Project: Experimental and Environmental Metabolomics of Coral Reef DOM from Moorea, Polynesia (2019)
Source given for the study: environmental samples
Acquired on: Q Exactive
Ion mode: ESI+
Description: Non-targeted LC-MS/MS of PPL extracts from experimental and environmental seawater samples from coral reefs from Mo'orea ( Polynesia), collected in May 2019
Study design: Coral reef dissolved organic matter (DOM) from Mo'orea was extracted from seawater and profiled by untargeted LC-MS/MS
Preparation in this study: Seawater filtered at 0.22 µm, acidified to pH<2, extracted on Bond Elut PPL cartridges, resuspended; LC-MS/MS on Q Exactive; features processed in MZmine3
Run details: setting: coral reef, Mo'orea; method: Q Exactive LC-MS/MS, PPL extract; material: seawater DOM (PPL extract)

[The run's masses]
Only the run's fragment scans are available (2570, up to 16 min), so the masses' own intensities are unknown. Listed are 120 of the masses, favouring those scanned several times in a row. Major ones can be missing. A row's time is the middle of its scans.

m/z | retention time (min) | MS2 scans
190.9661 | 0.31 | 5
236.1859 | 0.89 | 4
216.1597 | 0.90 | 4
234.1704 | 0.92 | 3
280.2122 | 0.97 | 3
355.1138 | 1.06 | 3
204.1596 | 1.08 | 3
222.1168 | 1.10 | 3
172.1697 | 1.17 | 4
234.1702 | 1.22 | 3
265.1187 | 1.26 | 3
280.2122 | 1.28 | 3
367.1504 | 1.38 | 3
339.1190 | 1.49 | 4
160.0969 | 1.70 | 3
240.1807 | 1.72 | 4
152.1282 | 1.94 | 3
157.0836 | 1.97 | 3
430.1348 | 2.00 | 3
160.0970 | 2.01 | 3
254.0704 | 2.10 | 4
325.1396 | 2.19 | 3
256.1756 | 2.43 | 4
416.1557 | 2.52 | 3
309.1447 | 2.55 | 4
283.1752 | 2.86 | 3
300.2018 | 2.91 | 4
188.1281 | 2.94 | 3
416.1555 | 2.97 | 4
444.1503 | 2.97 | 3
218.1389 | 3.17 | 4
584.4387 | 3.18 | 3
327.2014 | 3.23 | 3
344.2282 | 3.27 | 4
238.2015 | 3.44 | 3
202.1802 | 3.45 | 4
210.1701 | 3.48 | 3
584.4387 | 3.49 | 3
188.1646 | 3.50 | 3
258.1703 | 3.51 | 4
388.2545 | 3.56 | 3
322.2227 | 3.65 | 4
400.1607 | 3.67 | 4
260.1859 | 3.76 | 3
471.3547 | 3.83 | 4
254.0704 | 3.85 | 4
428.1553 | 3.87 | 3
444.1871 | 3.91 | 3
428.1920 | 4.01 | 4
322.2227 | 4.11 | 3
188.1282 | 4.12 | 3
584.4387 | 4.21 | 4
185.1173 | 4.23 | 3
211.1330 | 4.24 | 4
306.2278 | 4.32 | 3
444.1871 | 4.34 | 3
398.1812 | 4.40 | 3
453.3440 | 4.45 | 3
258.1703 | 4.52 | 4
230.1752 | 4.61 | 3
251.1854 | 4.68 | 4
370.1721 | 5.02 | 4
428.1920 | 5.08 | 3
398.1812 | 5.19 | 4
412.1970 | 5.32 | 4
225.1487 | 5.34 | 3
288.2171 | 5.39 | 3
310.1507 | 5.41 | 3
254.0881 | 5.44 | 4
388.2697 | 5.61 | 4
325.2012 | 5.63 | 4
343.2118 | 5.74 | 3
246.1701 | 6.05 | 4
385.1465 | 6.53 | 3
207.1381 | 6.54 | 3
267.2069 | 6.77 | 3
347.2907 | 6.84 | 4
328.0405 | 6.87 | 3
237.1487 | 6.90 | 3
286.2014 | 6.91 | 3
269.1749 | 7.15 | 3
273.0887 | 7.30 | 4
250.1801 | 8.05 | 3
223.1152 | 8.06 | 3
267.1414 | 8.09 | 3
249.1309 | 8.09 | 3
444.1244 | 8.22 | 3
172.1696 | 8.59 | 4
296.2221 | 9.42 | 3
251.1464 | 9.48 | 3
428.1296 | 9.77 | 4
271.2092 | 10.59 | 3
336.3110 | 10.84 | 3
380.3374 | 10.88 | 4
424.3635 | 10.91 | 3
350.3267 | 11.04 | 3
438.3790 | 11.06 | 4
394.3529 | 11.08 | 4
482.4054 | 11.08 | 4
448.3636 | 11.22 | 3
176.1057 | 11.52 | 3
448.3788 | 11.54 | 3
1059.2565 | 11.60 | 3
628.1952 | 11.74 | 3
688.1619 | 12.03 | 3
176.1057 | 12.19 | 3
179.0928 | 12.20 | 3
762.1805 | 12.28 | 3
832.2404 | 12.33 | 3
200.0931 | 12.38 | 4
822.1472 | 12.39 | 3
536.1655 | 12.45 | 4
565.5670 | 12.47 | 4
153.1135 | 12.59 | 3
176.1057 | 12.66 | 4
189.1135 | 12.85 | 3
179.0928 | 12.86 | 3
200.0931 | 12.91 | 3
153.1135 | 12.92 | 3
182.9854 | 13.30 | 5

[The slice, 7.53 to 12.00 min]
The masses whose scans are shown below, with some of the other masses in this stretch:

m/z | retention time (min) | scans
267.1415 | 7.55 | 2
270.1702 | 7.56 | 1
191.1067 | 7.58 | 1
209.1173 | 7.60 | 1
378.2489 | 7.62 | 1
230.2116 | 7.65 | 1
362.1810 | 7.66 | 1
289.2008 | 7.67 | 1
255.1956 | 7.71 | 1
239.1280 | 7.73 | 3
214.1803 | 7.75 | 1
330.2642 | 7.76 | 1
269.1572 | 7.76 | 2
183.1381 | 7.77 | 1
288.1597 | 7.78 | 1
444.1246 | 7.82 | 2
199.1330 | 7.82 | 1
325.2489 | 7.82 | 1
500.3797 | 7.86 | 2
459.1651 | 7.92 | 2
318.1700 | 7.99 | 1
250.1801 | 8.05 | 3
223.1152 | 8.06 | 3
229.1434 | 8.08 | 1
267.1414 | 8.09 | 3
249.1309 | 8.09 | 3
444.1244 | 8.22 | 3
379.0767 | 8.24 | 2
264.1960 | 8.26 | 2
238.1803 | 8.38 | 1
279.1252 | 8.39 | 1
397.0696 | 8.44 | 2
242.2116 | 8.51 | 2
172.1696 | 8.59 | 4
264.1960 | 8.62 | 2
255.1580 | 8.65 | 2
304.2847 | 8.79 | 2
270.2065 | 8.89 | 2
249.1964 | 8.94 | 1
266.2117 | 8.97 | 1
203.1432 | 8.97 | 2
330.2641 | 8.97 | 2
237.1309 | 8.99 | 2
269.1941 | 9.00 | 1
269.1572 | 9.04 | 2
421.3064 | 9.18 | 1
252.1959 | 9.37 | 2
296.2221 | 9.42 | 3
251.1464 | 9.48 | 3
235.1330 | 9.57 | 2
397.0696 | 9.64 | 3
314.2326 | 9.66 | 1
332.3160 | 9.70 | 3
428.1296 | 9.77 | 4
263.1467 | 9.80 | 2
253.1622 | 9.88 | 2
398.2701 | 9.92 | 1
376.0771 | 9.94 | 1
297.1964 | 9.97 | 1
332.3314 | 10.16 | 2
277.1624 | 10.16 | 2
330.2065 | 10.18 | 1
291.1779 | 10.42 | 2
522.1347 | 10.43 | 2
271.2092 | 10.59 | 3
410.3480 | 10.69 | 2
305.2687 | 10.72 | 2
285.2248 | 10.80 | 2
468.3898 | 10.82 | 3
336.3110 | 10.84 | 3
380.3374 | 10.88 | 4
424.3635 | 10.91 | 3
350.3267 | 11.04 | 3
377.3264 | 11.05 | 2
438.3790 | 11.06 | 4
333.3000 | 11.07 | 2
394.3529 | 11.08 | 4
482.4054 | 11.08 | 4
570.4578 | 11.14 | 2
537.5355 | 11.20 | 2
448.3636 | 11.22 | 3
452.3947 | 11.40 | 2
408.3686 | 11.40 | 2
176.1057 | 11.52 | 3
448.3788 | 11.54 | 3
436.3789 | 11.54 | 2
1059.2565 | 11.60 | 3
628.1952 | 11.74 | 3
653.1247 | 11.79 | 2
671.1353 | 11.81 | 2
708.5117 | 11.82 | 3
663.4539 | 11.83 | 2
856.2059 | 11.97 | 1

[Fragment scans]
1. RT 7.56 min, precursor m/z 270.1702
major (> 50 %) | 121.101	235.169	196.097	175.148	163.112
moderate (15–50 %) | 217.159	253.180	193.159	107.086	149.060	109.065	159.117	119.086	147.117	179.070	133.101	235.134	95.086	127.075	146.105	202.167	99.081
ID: The ion is C14H24NO4+. Confidence 0.95.
Peak formulas, by exact mass:
- 95.086 C7H11+
- 99.081 C6H11O+
- 107.086 C8H11+
- 109.065 C7H9O+
- 119.086 C9H11+
- 121.101 C9H13+
- 127.075 C7H11O2+
- 133.101 C10H13+
- 147.117 C11H15+
- 159.117 C12H15+
- 163.112 C11H15O+
- 175.148 C13H19+ loss of CH5NO4
- 193.159 C13H21O+ loss of CH3NO3
- 196.097 C10H14NO3+ loss of C4H10O
- 235.134 C14H19O3+ loss of H2O + NH3

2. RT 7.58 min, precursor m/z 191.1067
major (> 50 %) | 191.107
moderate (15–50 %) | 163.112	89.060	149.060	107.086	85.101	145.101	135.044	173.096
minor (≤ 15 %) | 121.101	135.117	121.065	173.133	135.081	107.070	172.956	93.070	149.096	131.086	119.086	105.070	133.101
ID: The ion is C12H15O2+. Confidence 1.00.
Peak formulas, by exact mass:
- 93.070 C7H9+ loss of C5H6O2
- 105.070 C8H9+ loss of C4H6O2
- 107.086 C8H11+ loss of C4H4O2
- 119.086 C9H11+ loss of C3H4O2
- 121.065 C8H9O+ loss of C4H6O
- 121.101 C9H13+ loss of C3H2O2
- 131.086 C10H11+ loss of C2H4O2
- 133.101 C10H13+ loss of C2H2O2
- 135.044 C8H7O2+ loss of C4H8
- 135.081 C9H11O+ loss of C3H4O
- 135.117 C10H15+ loss of C2O2
- 145.101 C11H13+ loss of CH2O2
- 149.060 C9H9O2+ loss of C3H6
- 149.096 C10H13O+ loss of C2H2O
- 163.112 C11H15O+ loss of CO
- 173.096 C12H13O+ loss of H2O
- 191.107 C12H15O2+ (precursor)

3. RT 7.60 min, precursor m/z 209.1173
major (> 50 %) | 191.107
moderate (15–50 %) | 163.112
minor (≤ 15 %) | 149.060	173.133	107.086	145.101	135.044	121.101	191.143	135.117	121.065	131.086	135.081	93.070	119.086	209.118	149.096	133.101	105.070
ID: Likely formula C12H16O3 ([M+H]+, ion C12H17O3+). Confidence 0.93.
Peak formulas, by exact mass:
- 107.086 C8H11+
- 121.065 C8H9O+ loss of C4H8O2
- 121.101 C9H13+ loss of C3H4O3
- 131.086 C10H11+ loss of C2H6O3
- 135.044 C8H7O2+ loss of C4H10O
- 135.117 C10H15+ loss of C2H2O3
- 145.101 C11H13+ loss of CH2O2 + H2O
- 149.060 C9H9O2+ loss of C3H8O
- 163.112 C11H15O+ loss of CH2O2
- 191.107 C12H15O2+ loss of H2O
- 209.118 C12H17O3+ (precursor)

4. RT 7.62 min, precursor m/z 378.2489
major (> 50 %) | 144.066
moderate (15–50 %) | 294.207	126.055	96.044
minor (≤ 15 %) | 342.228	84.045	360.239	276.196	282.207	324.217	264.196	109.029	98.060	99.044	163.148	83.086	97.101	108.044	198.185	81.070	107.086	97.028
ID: The ion is C18H36NO7+. Confidence 1.00.
Peak formulas, by exact mass:
- 84.045 C4H6NO+
- 96.044 C5H6NO+
- 98.060 C5H8NO+
- 99.044 C5H7O2+
- 109.029 C6H5O2+
- 126.055 C6H8NO2+
- 144.066 C6H10NO3+
- 264.196 C16H26NO2+
- 276.196 C17H26NO2+
- 282.207 C16H28NO3+
- 294.207 C17H28NO3+
- 324.217 C18H30NO4+ loss of 3 H2O
- 342.228 C18H32NO5+ loss of 2 H2O
- 360.239 C18H34NO6+ loss of H2O

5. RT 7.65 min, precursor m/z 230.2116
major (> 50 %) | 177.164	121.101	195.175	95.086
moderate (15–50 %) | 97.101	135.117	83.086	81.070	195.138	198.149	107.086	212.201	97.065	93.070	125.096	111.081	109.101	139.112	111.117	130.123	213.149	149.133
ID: The ion is C13H28NO2+. Confidence 0.99. Likely class: Fatty Acyls.
Peak formulas, by exact mass:
- 81.070 C6H9+
- 83.086 C6H11+
- 93.070 C7H9+
- 95.086 C7H11+
- 97.065 C6H9O+
- 97.101 C7H13+
- 107.086 C8H11+
- 109.101 C8H13+
- 111.081 C7H11O+
- 111.117 C8H15+
- 121.101 C9H13+
- 125.096 C8H13O+
- 130.123 C7H16NO+
- 135.117 C10H15+
- 149.133 C11H17+
- 177.164 C13H21+ loss of 2 H2O + NH3
- 195.175 C13H23O+ loss of H2O + NH3
- 212.201 C13H26NO+ loss of H2O

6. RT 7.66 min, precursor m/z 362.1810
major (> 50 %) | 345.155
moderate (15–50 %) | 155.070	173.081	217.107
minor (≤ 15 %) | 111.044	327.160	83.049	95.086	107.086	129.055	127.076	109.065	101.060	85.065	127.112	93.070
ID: Likely formula C16H24O8 ([M+NH4]+, ion C16H28NO8+). Confidence 0.98.
Peak formulas, by exact mass:
- 83.049 C5H7O+
- 111.044 C6H7O2+
- 155.070 C8H11O3+
- 173.081 C8H13O4+
- 217.107 C10H17O5+
- 345.155 C16H25O8+ loss of NH3
Possible structures for C16H24O8 [M+NH4]+ (probability):
- 1,4,11,14-tetraoxacycloicosane-5,10,15,20-tetrone, O=C1CCCCC(=O)OCCOC(=O)CCCCC(=O)OCCO1 (43%)
- 1,6,11,16-tetraoxacycloicosane-2,5,12,15-tetrone, O=C1CCC(=O)OCCCCOC(=O)CCC(=O)OCCCCO1 (3%)
- not listed (54%)

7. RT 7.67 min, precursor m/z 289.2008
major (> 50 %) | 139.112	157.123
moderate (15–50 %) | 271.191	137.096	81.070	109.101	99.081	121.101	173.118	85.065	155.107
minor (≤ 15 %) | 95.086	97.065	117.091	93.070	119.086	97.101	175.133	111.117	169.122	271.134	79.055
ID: The ion is C15H29O5+. Confidence 0.98.
Peak formulas, by exact mass:
- 79.055 C6H7+
- 81.070 C6H9+
- 85.065 C5H9O+
- 93.070 C7H9+
- 95.086 C7H11+
- 97.065 C6H9O+
- 97.101 C7H13+
- 99.081 C6H11O+
- 109.101 C8H13+
- 111.117 C8H15+
- 117.091 C6H13O2+
- 119.086 C9H11+
- 121.101 C9H13+
- 137.096 C9H13O+
- 139.112 C9H15O+
- 155.107 C9H15O2+
- 157.123 C9H17O2+
- 169.122 C10H17O2+
- 173.118 C9H17O3+
- 175.133 C9H19O3+
- 271.191 C15H27O4+ loss of H2O

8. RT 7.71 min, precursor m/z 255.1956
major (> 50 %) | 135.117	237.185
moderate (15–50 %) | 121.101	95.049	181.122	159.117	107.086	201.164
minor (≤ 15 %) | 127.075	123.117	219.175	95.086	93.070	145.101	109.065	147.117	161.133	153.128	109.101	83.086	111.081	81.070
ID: Likely formula C15H26O3 ([M+H]+, ion C15H27O3+). Confidence 0.91.
Peak formulas, by exact mass:
- 81.070 C6H9+
- 83.086 C6H11+
- 93.070 C7H9+
- 95.049 C6H7O+
- 95.086 C7H11+
- 107.086 C8H11+
- 109.065 C7H9O+
- 109.101 C8H13+
- 111.081 C7H11O+
- 121.101 C9H13+
- 123.117 C9H15+
- 127.075 C7H11O2+
- 135.117 C10H15+
- 153.128 C10H17O+
- 159.117 C12H15+
- 161.133 C12H17+
- 181.122 C11H17O2+ loss of C4H10O
- 201.164 C15H21+ loss of 3 H2O
- 219.175 C15H23O+ loss of 2 H2O
- 237.185 C15H25O2+ loss of H2O

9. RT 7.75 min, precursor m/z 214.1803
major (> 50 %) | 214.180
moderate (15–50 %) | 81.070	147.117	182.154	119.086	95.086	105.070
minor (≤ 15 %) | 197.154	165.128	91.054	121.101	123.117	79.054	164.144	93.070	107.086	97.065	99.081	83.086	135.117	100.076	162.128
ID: The ion is C12H24NO2+. Confidence 1.00.
Peak formulas, by exact mass:
- 79.054 C6H7+
- 81.070 C6H9+
- 83.086 C6H11+
- 91.054 C7H7+
- 93.070 C7H9+
- 95.086 C7H11+
- 97.065 C6H9O+
- 99.081 C6H11O+
- 100.076 C5H10NO+
- 105.070 C8H9+
- 107.086 C8H11+
- 119.086 C9H11+
- 121.101 C9H13+
- 123.117 C9H15+ loss of C3H9NO2
- 135.117 C10H15+
- 147.117 C11H15+
- 162.128 C11H16N+
- 164.144 C11H18N+
- 165.128 C11H17O+
- 182.154 C11H20NO+ loss of CH4O
- 197.154 C12H21O2+ loss of NH3
- 214.180 C12H24NO2+ (precursor)

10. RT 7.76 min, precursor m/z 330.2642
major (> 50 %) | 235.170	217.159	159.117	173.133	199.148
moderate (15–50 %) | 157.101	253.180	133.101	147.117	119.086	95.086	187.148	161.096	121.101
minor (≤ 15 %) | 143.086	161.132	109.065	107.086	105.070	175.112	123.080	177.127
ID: Likely formula C18H32O4 ([M+NH4]+, ion C18H36NO4+). Confidence 0.90.
Peak formulas, by exact mass:
- 95.086 C7H11+
- 105.070 C8H9+
- 107.086 C8H11+
- 109.065 C7H9O+
- 119.086 C9H11+
- 121.101 C9H13+
- 123.080 C8H11O+
- 133.101 C10H13+
- 143.086 C11H11+
- 147.117 C11H15+
- 157.101 C12H13+
- 159.117 C12H15+
- 161.096 C11H13O+
- 161.132 C12H17+
- 173.133 C13H17+
- 175.112 C12H15O+
- 177.127 C12H17O+
- 199.148 C15H19+
- 217.159 C15H21O+
- 235.170 C15H23O2+
- 253.180 C15H25O3+

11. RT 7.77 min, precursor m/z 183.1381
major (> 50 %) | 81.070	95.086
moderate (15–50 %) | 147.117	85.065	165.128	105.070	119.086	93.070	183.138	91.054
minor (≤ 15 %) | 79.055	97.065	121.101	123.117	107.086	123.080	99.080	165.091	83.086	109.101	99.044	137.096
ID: The ion is C11H19O2+. Confidence 1.00.
Peak formulas, by exact mass:
- 79.055 C6H7+
- 81.070 C6H9+
- 83.086 C6H11+
- 85.065 C5H9O+ loss of C6H10O
- 91.054 C7H7+
- 93.070 C7H9+ loss of C4H10O2
- 95.086 C7H11+ loss of C4H8O2
- 97.065 C6H9O+ loss of C5H10O
- 99.044 C5H7O2+ loss of C6H12
- 99.080 C6H11O+ loss of C5H8O
- 105.070 C8H9+
- 107.086 C8H11+ loss of C3H8O2
- 109.101 C8H13+ loss of C3H6O2
- 119.086 C9H11+
- 121.101 C9H13+ loss of C2H6O2
- 123.080 C8H11O+ loss of C3H8O
- 123.117 C9H15+ loss of C2H4O2
- 137.096 C9H13O+ loss of C2H6O
- 147.117 C11H15+ loss of 2 H2O
- 165.128 C11H17O+ loss of H2O
- 183.138 C11H19O2+ (precursor)

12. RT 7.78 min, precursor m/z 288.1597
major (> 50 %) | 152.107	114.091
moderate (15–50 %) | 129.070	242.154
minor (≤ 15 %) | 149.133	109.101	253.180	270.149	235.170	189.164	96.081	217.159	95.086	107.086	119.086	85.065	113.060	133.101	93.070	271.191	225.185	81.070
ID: The ion is C17H22NO3+. Confidence 0.99.
Peak formulas, by exact mass:
- 85.065 C5H9O+
- 95.086 C7H11+
- 96.081 C6H10N+
- 107.086 C8H11+
- 109.101 C8H13+
- 113.060 C6H9O2+
- 114.091 C6H12NO+
- 119.086 C9H11+
- 129.070 C10H9+
- 149.133 C11H17+
- 152.107 C9H14NO+
- 189.164 C14H21+ loss of C3HNO3
- 217.159 C15H21O+ loss of C2HNO2
- 242.154 C16H20NO+ loss of CH2O2
- 270.149 C17H20NO2+ loss of H2O

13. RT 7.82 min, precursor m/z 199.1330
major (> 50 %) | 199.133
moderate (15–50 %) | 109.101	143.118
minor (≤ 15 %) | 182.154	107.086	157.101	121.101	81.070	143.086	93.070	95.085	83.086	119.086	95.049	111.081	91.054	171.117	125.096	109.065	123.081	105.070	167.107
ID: Likely formula C11H18O3 ([M+H]+, ion C11H19O3+). Confidence 0.92.
Peak formulas, by exact mass:
- 81.070 C6H9+
- 83.086 C6H11+
- 91.054 C7H7+
- 93.070 C7H9+
- 95.049 C6H7O+
- 95.085 C7H11+
- 105.070 C8H9+
- 107.086 C8H11+ loss of C3H8O3
- 109.065 C7H9O+ loss of C4H10O2
- 109.101 C8H13+ loss of C3H6O3
- 111.081 C7H11O+ loss of C4H8O2
- 119.086 C9H11+
- 121.101 C9H13+ loss of C2H6O3
- 123.081 C8H11O+ loss of C3H8O2
- 125.096 C8H13O+ loss of C3H6O2
- 167.107 C10H15O2+ loss of CH4O
- 199.133 C11H19O3+ (precursor)

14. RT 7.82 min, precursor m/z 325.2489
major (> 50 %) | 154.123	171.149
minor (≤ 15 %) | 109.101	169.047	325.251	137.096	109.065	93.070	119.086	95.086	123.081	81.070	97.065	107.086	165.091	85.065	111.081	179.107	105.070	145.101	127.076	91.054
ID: Likely formula C18H32N2O3 ([M+H]+, ion C18H33N2O3+). Confidence 0.91.
Peak formulas, by exact mass:
- 81.070 C6H9+
- 93.070 C7H9+
- 95.086 C7H11+
- 109.065 C7H9O+
- 109.101 C8H13+
- 119.086 C9H11+
- 123.081 C8H11O+
- 137.096 C9H13O+
- 154.123 C9H16NO+
- 171.149 C9H19N2O+
- 325.251 C18H33N2O3+ (precursor)

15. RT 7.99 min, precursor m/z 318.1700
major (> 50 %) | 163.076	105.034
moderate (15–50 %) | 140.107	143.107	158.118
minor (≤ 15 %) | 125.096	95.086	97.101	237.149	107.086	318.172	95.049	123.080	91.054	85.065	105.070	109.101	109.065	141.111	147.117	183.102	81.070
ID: The ion is C18H24NO4+. Confidence 0.99.
Peak formulas, by exact mass:
- 95.049 C6H7O+
- 95.086 C7H11+
- 97.101 C7H13+
- 105.034 C7H5O+
- 107.086 C8H11+
- 125.096 C8H13O+
- 143.107 C8H15O2+
- 158.118 C8H16NO2+
- 163.076 C10H11O2+
- 237.149 C14H21O3+ loss of C4H3NO
- 318.172 C18H24NO4+ (precursor)

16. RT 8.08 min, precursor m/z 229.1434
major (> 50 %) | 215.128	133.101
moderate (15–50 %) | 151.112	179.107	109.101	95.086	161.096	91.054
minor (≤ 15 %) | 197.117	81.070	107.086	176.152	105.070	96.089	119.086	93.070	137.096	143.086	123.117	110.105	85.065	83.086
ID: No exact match. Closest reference: 10-Methoxy-10-oxodecanoic acid, COC(=O)CCCCCCCCC(=O)O ([M+H]+ 217.1434), shifted by +12.0000 (+C). Likely C12H20O4, observed as [M+H]+. The formula is firmer than the structure.
Peak formulas, by exact mass:
- 81.070 C6H9+
- 83.086 C6H11+
- 85.065 C5H9O+
- 91.054 C7H7+
- 93.070 C7H9+
- 95.086 C7H11+
- 105.070 C8H9+
- 107.086 C8H11+
- 109.101 C8H13+
- 119.086 C9H11+
- 123.117 C9H15+
- 133.101 C10H13+
- 143.086 C11H11+
- 151.112 C10H15O+ loss of C2H6O3
- 161.096 C11H13O+
- 179.107 C11H15O2+
- 197.117 C11H17O3+ loss of CH4O
- 215.128 C11H19O4+ loss of CH2

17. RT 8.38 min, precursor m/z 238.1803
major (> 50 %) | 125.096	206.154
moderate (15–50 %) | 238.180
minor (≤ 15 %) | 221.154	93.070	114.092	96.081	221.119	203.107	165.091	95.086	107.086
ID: Best ion formula, uncertain: C14H24NO2+. Confidence 0.75.
Peak formulas, by exact mass:
- 93.070 C7H9+
- 96.081 C6H10N+
- 114.092 C6H12NO+
- 125.096 C8H13O+
- 206.154 C13H20NO+ loss of CH4O
- 221.154 C14H21O2+ loss of NH3
- 238.180 C14H24NO2+ (precursor)

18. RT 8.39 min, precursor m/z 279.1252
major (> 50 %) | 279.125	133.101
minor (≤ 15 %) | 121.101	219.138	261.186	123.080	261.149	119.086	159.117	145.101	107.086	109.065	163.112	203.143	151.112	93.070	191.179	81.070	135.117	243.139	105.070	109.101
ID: Likely formula C11H20N4OS ([M+Na]+, ion C11H20N4NaOS+). This ion alone may not settle the call. Confidence 0.92.
Peak formulas, by exact mass:
- 81.070 C6H9+
- 93.070 C7H9+
- 105.070 C8H9+
- 107.086 C8H11+
- 109.065 C7H9O+
- 109.101 C8H13+
- 119.086 C9H11+
- 121.101 C9H13+
- 123.080 C8H11O+
- 279.125 C11H20N4NaOS+ (precursor)

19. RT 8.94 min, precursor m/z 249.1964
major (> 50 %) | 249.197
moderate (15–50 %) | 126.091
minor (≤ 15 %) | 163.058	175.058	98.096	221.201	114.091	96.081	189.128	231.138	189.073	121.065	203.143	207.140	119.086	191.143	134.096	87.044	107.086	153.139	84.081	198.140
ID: Best ion formula, uncertain: C15H25N2O+. Confidence 0.51.
Peak formulas, by exact mass:
- 84.081 C5H10N+
- 96.081 C6H10N+
- 98.096 C6H12N+
- 107.086 C8H11+
- 114.091 C6H12NO+
- 119.086 C9H11+
- 121.065 C8H9O+
- 126.091 C7H12NO+
- 134.096 C9H12N+
- 153.139 C9H17N2+ loss of C6H8O
- 189.128 C13H17O+ loss of C2H8N2
- 191.143 C13H19O+ loss of C2H6N2
- 198.140 C15H18+•
- 203.143 C14H19O+ loss of CH6N2
- 221.201 C14H25N2+ loss of CO
- 249.197 C15H25N2O+ (precursor)

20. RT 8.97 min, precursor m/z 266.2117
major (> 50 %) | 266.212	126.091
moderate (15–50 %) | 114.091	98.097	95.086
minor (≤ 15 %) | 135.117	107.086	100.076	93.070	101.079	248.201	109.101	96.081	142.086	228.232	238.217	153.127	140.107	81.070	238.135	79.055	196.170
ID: The ion is C16H28NO2+. Confidence 0.95.
Peak formulas, by exact mass:
- 81.070 C6H9+
- 93.070 C7H9+
- 95.086 C7H11+
- 96.081 C6H10N+
- 98.097 C6H12N+
- 100.076 C5H10NO+
- 107.086 C8H11+
- 109.101 C8H13+
- 114.091 C6H12NO+
- 126.091 C7H12NO+
- 135.117 C10H15+
- 140.107 C8H14NO+
- 142.086 C7H12NO2+
- 153.127 C10H17O+
- 238.217 C15H28NO+ loss of CO
- 248.201 C16H26NO+ loss of H2O
- 266.212 C16H28NO2+ (precursor)

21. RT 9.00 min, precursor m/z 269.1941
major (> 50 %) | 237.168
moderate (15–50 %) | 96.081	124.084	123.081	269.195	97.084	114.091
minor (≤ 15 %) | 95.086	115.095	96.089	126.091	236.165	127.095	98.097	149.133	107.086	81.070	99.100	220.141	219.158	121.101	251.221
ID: The ion is C15H26NO3+. What was isolated is the M+1 isotope of that ion.

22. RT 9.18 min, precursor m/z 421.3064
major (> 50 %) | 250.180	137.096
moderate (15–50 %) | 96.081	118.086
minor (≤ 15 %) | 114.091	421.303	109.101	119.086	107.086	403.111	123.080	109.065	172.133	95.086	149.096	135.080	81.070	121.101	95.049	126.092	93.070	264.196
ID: Tentative formulas, best first: C24H41N2O4+, score 0.81. Top candidate: [M+H]+ of C24H40N2O4. Under C24H41N2O4+: fragment formulas: 264.196 C16H26NO2+, 250.180 C15H24NO2+, 172.133 C9H18NO2+, 149.096 C10H13O+, 137.096 C9H13O+, 135.080 C9H11O+, 126.092 C7H12NO+, 123.080 C8H11O+, 121.101 C9H13+, 119.086 C9H11+, 118.086 C5H12NO2+, 114.091 C6H12NO+, 109.101 C8H13+, 109.065 C7H9O+, 107.086 C8H11+, 96.081 C6H10N+, 95.086 C7H11+, 95.049 C6H7O+, 93.070 C7H9+, 81.070 C6H9+.

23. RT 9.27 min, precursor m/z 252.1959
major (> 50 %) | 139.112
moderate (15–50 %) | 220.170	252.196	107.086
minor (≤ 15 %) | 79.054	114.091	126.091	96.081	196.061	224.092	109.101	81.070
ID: The ion is C15H26NO2+. Confidence 1.00.
Peak formulas, by exact mass:
- 79.054 C6H7+
- 107.086 C8H11+
- 114.091 C6H12NO+
- 139.112 C9H15O+
- 220.170 C14H22NO+ loss of CH4O
- 252.196 C15H26NO2+ (precursor)

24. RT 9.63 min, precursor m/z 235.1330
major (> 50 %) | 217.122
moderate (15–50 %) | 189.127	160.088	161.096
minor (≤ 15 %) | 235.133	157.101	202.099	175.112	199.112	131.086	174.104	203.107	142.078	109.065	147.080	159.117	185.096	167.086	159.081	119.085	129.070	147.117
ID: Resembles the [M+H]+ spectrum of Atractylenolide II (C=C1CCCC2(C)CC3OC(=O)C(C)=C3CC12, m/z 233.1536); the precursor differs by +O -CH2. Likely C14H18O3, observed as [M+H]+. The scaffold is a hypothesis.
Peak formulas, by exact mass:
- 109.065 C7H9O+
- 119.085 C9H11+
- 129.070 C10H9+
- 131.086 C10H11+
- 147.080 C10H11O+ loss of C4H8O2
- 147.117 C11H15+ loss of C3H4O3
- 157.101 C12H13+ loss of C2H6O3
- 159.081 C11H11O+ loss of C3H8O2
- 159.117 C12H15+ loss of C2H4O3
- 161.096 C11H13O+ loss of C3H6O2
- 167.086 C13H11+
- 175.112 C12H15O+ loss of C2H4O2
- 185.096 C13H13O+
- 189.127 C13H17O+ loss of CH2O2
- 199.112 C14H15O+ loss of 2 H2O
- 217.122 C14H17O2+ loss of H2O
- 235.133 C14H19O3+ (precursor)

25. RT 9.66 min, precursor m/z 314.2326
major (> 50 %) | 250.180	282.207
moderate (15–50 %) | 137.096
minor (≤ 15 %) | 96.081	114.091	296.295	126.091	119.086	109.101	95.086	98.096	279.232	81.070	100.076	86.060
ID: Best ion formula, uncertain: C17H32NO4+. Confidence 0.80.
Peak formulas, by exact mass:
- 95.086 C7H11+
- 96.081 C6H10N+
- 98.096 C6H12N+
- 109.101 C8H13+
- 114.091 C6H12NO+
- 119.086 C9H11+
- 126.091 C7H12NO+
- 137.096 C9H13O+
- 250.180 C15H24NO2+
- 282.207 C16H28NO3+ loss of CH4O

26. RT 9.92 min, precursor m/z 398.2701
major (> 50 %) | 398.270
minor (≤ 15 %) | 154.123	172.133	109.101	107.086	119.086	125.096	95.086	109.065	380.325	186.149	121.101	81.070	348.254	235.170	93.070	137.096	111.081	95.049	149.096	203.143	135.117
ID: Best ion formula, uncertain: C25H36NO3+. Confidence 0.72.
Peak formulas, by exact mass:
- 81.070 C6H9+
- 93.070 C7H9+
- 95.049 C6H7O+
- 95.086 C7H11+
- 107.086 C8H11+
- 109.065 C7H9O+
- 109.101 C8H13+
- 111.081 C7H11O+
- 119.086 C9H11+
- 121.101 C9H13+
- 125.096 C8H13O+
- 135.117 C10H15+
- 137.096 C9H13O+
- 149.096 C10H13O+
- 154.123 C9H16NO+
- 172.133 C9H18NO2+
- 186.149 C10H20NO2+
- 203.143 C14H19O+
- 235.170 C15H23O2+
- 348.254 C21H34NO3+ loss of C4H2
- 398.270 C25H36NO3+ (precursor)

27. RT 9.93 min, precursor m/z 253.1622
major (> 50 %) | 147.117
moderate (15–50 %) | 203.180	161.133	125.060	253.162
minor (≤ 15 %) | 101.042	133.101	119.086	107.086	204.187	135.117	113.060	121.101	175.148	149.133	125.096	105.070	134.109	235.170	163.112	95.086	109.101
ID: Best ion formula, uncertain: C15H25OS+. Confidence 0.75.
Peak formulas, by exact mass:
- 101.042 C5H9S+
- 107.086 C8H11+
- 119.086 C9H11+
- 121.101 C9H13+
- 125.096 C8H13O+
- 133.101 C10H13+
- 135.117 C10H15+
- 147.117 C11H15+
- 149.133 C11H17+
- 161.133 C12H17+ loss of C3H8OS
- 175.148 C13H19+ loss of C2H6OS
- 203.180 C15H23+ loss of H2OS
- 253.162 C15H25OS+ (precursor)

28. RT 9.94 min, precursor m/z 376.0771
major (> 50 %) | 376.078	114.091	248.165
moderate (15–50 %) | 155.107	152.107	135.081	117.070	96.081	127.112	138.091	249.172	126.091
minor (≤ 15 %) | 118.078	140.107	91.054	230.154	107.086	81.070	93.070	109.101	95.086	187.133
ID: Fragments with one fitting formula: 155.107 C9H15O2+, 152.107 C9H14NO+, 140.107 C8H14NO+, 138.091 C8H12NO+, 135.081 C9H11O+, 127.112 C8H15O+, 126.091 C7H12NO+, 117.070 C9H9+, 114.091 C6H12NO+, 109.101 C8H13+, 107.086 C8H11+, 96.081 C6H10N+, 95.086 C7H11+, 93.070 C7H9+, 91.054 C7H7+, 81.070 C6H9+.

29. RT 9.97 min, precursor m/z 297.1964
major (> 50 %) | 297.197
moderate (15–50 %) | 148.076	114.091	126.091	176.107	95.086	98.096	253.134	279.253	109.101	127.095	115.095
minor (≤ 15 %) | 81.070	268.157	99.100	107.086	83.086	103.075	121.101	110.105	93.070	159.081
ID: Likely formula C19H24N2O ([M+H]+, ion C19H25N2O+). A better scan would help confirm this. Confidence 0.90.
Peak formulas, by exact mass:
- 81.070 C6H9+
- 83.086 C6H11+
- 93.070 C7H9+
- 95.086 C7H11+
- 98.096 C6H12N+
- 107.086 C8H11+
- 109.101 C8H13+
- 114.091 C6H12NO+
- 121.101 C9H13+
- 126.091 C7H12NO+
- 148.076 C9H10NO+
- 159.081 C11H11O+
- 176.107 C11H14NO+
- 253.134 C16H17N2O+ loss of C3H8
- 268.157 C17H20N2O+•
- 297.197 C19H25N2O+ (precursor)
Possible structures for C19H24N2O [M+H]+ (probability):
- [4-(diethylamino)phenyl]-[4-(ethylamino)phenyl]methanone, CCNc1ccc(C(=O)c2ccc(N(CC)CC)cc2)cc1 (35%)
- not listed (65%)

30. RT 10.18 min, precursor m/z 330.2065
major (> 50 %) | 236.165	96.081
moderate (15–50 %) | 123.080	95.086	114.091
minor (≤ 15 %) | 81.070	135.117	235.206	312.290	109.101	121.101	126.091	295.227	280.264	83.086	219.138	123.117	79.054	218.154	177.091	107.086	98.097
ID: The ion is C20H28NO3+. Confidence 0.99.
Peak formulas, by exact mass:
- 81.070 C6H9+
- 95.086 C7H11+
- 96.081 C6H10N+
- 109.101 C8H13+
- 114.091 C6H12NO+
- 121.101 C9H13+
- 123.080 C8H11O+
- 126.091 C7H12NO+
- 135.117 C10H15+
- 236.165 C14H22NO2+ loss of C6H6O

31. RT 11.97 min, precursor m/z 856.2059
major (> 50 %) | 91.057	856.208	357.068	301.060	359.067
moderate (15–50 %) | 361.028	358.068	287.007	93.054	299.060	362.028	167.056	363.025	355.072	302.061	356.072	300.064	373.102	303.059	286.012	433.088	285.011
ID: Fragments with one fitting formula: 93.054 C3H9O3+.

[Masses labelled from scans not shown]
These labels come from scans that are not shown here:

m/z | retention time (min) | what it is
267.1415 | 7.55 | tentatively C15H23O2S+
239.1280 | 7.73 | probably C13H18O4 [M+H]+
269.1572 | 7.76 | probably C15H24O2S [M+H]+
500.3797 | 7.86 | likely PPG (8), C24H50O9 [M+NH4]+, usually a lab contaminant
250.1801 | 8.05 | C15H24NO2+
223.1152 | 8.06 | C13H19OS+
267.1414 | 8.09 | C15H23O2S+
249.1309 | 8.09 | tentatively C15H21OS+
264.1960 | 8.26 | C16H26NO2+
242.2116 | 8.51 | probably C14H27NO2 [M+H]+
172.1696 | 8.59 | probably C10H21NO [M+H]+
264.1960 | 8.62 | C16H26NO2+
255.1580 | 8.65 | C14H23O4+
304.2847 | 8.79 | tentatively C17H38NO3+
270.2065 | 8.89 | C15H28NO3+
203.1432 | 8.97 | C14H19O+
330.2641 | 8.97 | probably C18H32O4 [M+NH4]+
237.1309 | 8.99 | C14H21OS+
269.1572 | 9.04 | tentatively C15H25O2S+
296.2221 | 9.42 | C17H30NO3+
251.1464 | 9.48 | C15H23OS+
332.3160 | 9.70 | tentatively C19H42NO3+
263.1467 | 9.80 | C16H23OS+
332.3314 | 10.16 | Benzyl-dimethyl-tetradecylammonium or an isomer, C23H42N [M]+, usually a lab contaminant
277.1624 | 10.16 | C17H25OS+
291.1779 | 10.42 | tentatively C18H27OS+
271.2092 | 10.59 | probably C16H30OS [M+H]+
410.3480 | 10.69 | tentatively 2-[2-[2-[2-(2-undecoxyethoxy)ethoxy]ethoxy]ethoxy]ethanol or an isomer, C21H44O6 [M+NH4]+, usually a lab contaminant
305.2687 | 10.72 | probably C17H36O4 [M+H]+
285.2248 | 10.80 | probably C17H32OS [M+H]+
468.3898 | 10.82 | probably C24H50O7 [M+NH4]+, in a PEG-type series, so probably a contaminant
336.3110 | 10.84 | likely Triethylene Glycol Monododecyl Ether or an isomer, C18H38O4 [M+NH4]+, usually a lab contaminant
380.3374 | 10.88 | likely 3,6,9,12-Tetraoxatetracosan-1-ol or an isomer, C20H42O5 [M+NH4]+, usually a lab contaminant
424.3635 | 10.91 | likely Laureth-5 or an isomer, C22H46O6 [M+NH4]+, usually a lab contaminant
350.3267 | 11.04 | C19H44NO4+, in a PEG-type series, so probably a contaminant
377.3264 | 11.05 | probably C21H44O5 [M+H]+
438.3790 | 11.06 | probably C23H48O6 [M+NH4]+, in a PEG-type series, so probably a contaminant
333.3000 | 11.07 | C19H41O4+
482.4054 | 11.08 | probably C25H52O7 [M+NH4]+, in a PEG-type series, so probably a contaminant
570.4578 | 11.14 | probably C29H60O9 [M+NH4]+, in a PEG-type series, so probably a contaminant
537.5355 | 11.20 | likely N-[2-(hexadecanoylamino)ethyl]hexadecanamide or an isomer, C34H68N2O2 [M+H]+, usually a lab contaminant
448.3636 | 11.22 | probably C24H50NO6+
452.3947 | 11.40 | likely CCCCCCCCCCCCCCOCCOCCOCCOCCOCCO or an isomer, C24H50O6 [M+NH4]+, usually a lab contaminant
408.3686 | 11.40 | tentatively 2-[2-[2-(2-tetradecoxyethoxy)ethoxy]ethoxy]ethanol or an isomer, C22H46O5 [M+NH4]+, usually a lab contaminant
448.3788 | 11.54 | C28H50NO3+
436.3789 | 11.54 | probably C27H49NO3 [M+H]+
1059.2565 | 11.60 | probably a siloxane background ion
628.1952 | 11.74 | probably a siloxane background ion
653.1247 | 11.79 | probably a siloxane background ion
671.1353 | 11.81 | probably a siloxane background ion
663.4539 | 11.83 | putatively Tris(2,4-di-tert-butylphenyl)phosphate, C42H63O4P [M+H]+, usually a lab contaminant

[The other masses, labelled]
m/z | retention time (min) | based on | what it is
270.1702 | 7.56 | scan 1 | C14H24NO4+
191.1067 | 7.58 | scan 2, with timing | probably [M+H-H2O]+ of the molecule that gives 209.1173 (C12H16O3)
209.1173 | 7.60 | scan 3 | probably C12H16O3 [M+H]+
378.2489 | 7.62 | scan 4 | C18H36NO7+
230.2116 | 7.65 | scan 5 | C13H28NO2+
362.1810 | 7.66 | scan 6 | probably C16H24O8 [M+NH4]+
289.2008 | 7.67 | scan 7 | C15H29O5+
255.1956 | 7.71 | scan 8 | probably C15H26O3 [M+H]+
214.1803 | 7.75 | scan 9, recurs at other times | C12H24NO2+ (perhaps background, or a peak's tail)
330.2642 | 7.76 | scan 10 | probably C18H32O4 [M+NH4]+
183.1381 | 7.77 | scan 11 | C11H19O2+
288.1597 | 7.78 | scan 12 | C17H22NO3+
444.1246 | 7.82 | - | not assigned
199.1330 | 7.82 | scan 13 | probably C11H18O3 [M+H]+
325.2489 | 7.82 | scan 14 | probably C18H32N2O3 [M+H]+
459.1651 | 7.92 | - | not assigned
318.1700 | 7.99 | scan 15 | C18H24NO4+
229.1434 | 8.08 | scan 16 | probably C12H20O4 [M+H]+
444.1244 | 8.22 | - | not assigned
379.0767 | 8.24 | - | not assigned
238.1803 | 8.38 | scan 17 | tentatively C14H24NO2+
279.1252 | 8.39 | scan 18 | probably C11H20N4OS [M+Na]+
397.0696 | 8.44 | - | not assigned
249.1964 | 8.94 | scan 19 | tentatively C15H25N2O+
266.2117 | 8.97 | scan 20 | C16H28NO2+
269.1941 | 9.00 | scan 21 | perhaps an isotope peak of C15H26NO3+
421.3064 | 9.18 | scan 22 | not assigned
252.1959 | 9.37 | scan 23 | C15H26NO2+
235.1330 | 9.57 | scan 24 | probably C14H18O3 [M+H]+
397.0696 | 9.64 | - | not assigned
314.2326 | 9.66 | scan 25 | tentatively C17H32NO4+
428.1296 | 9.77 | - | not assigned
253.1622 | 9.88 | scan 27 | tentatively C15H25OS+
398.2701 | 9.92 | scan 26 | tentatively C25H36NO3+
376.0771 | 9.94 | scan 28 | not assigned
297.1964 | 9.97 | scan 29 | probably C19H24N2O [M+H]+
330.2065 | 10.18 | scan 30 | C20H28NO3+
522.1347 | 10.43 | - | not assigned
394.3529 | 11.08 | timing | probably [M+NH4]+ of the molecule that gives 377.3264 (C21H44O5)
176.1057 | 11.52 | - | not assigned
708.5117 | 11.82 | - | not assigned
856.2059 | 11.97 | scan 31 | not assigned

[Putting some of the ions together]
- At 7.60 min, 2 masses probably come from one molecule, C12H16O3: 209.1173 [M+H]+ and 191.1067 [M+H-H2O]+.
- At 11.05 min, 2 masses probably come from one molecule, C21H44O5: 377.3264 [M+H]+ and 394.3529 [M+NH4]+.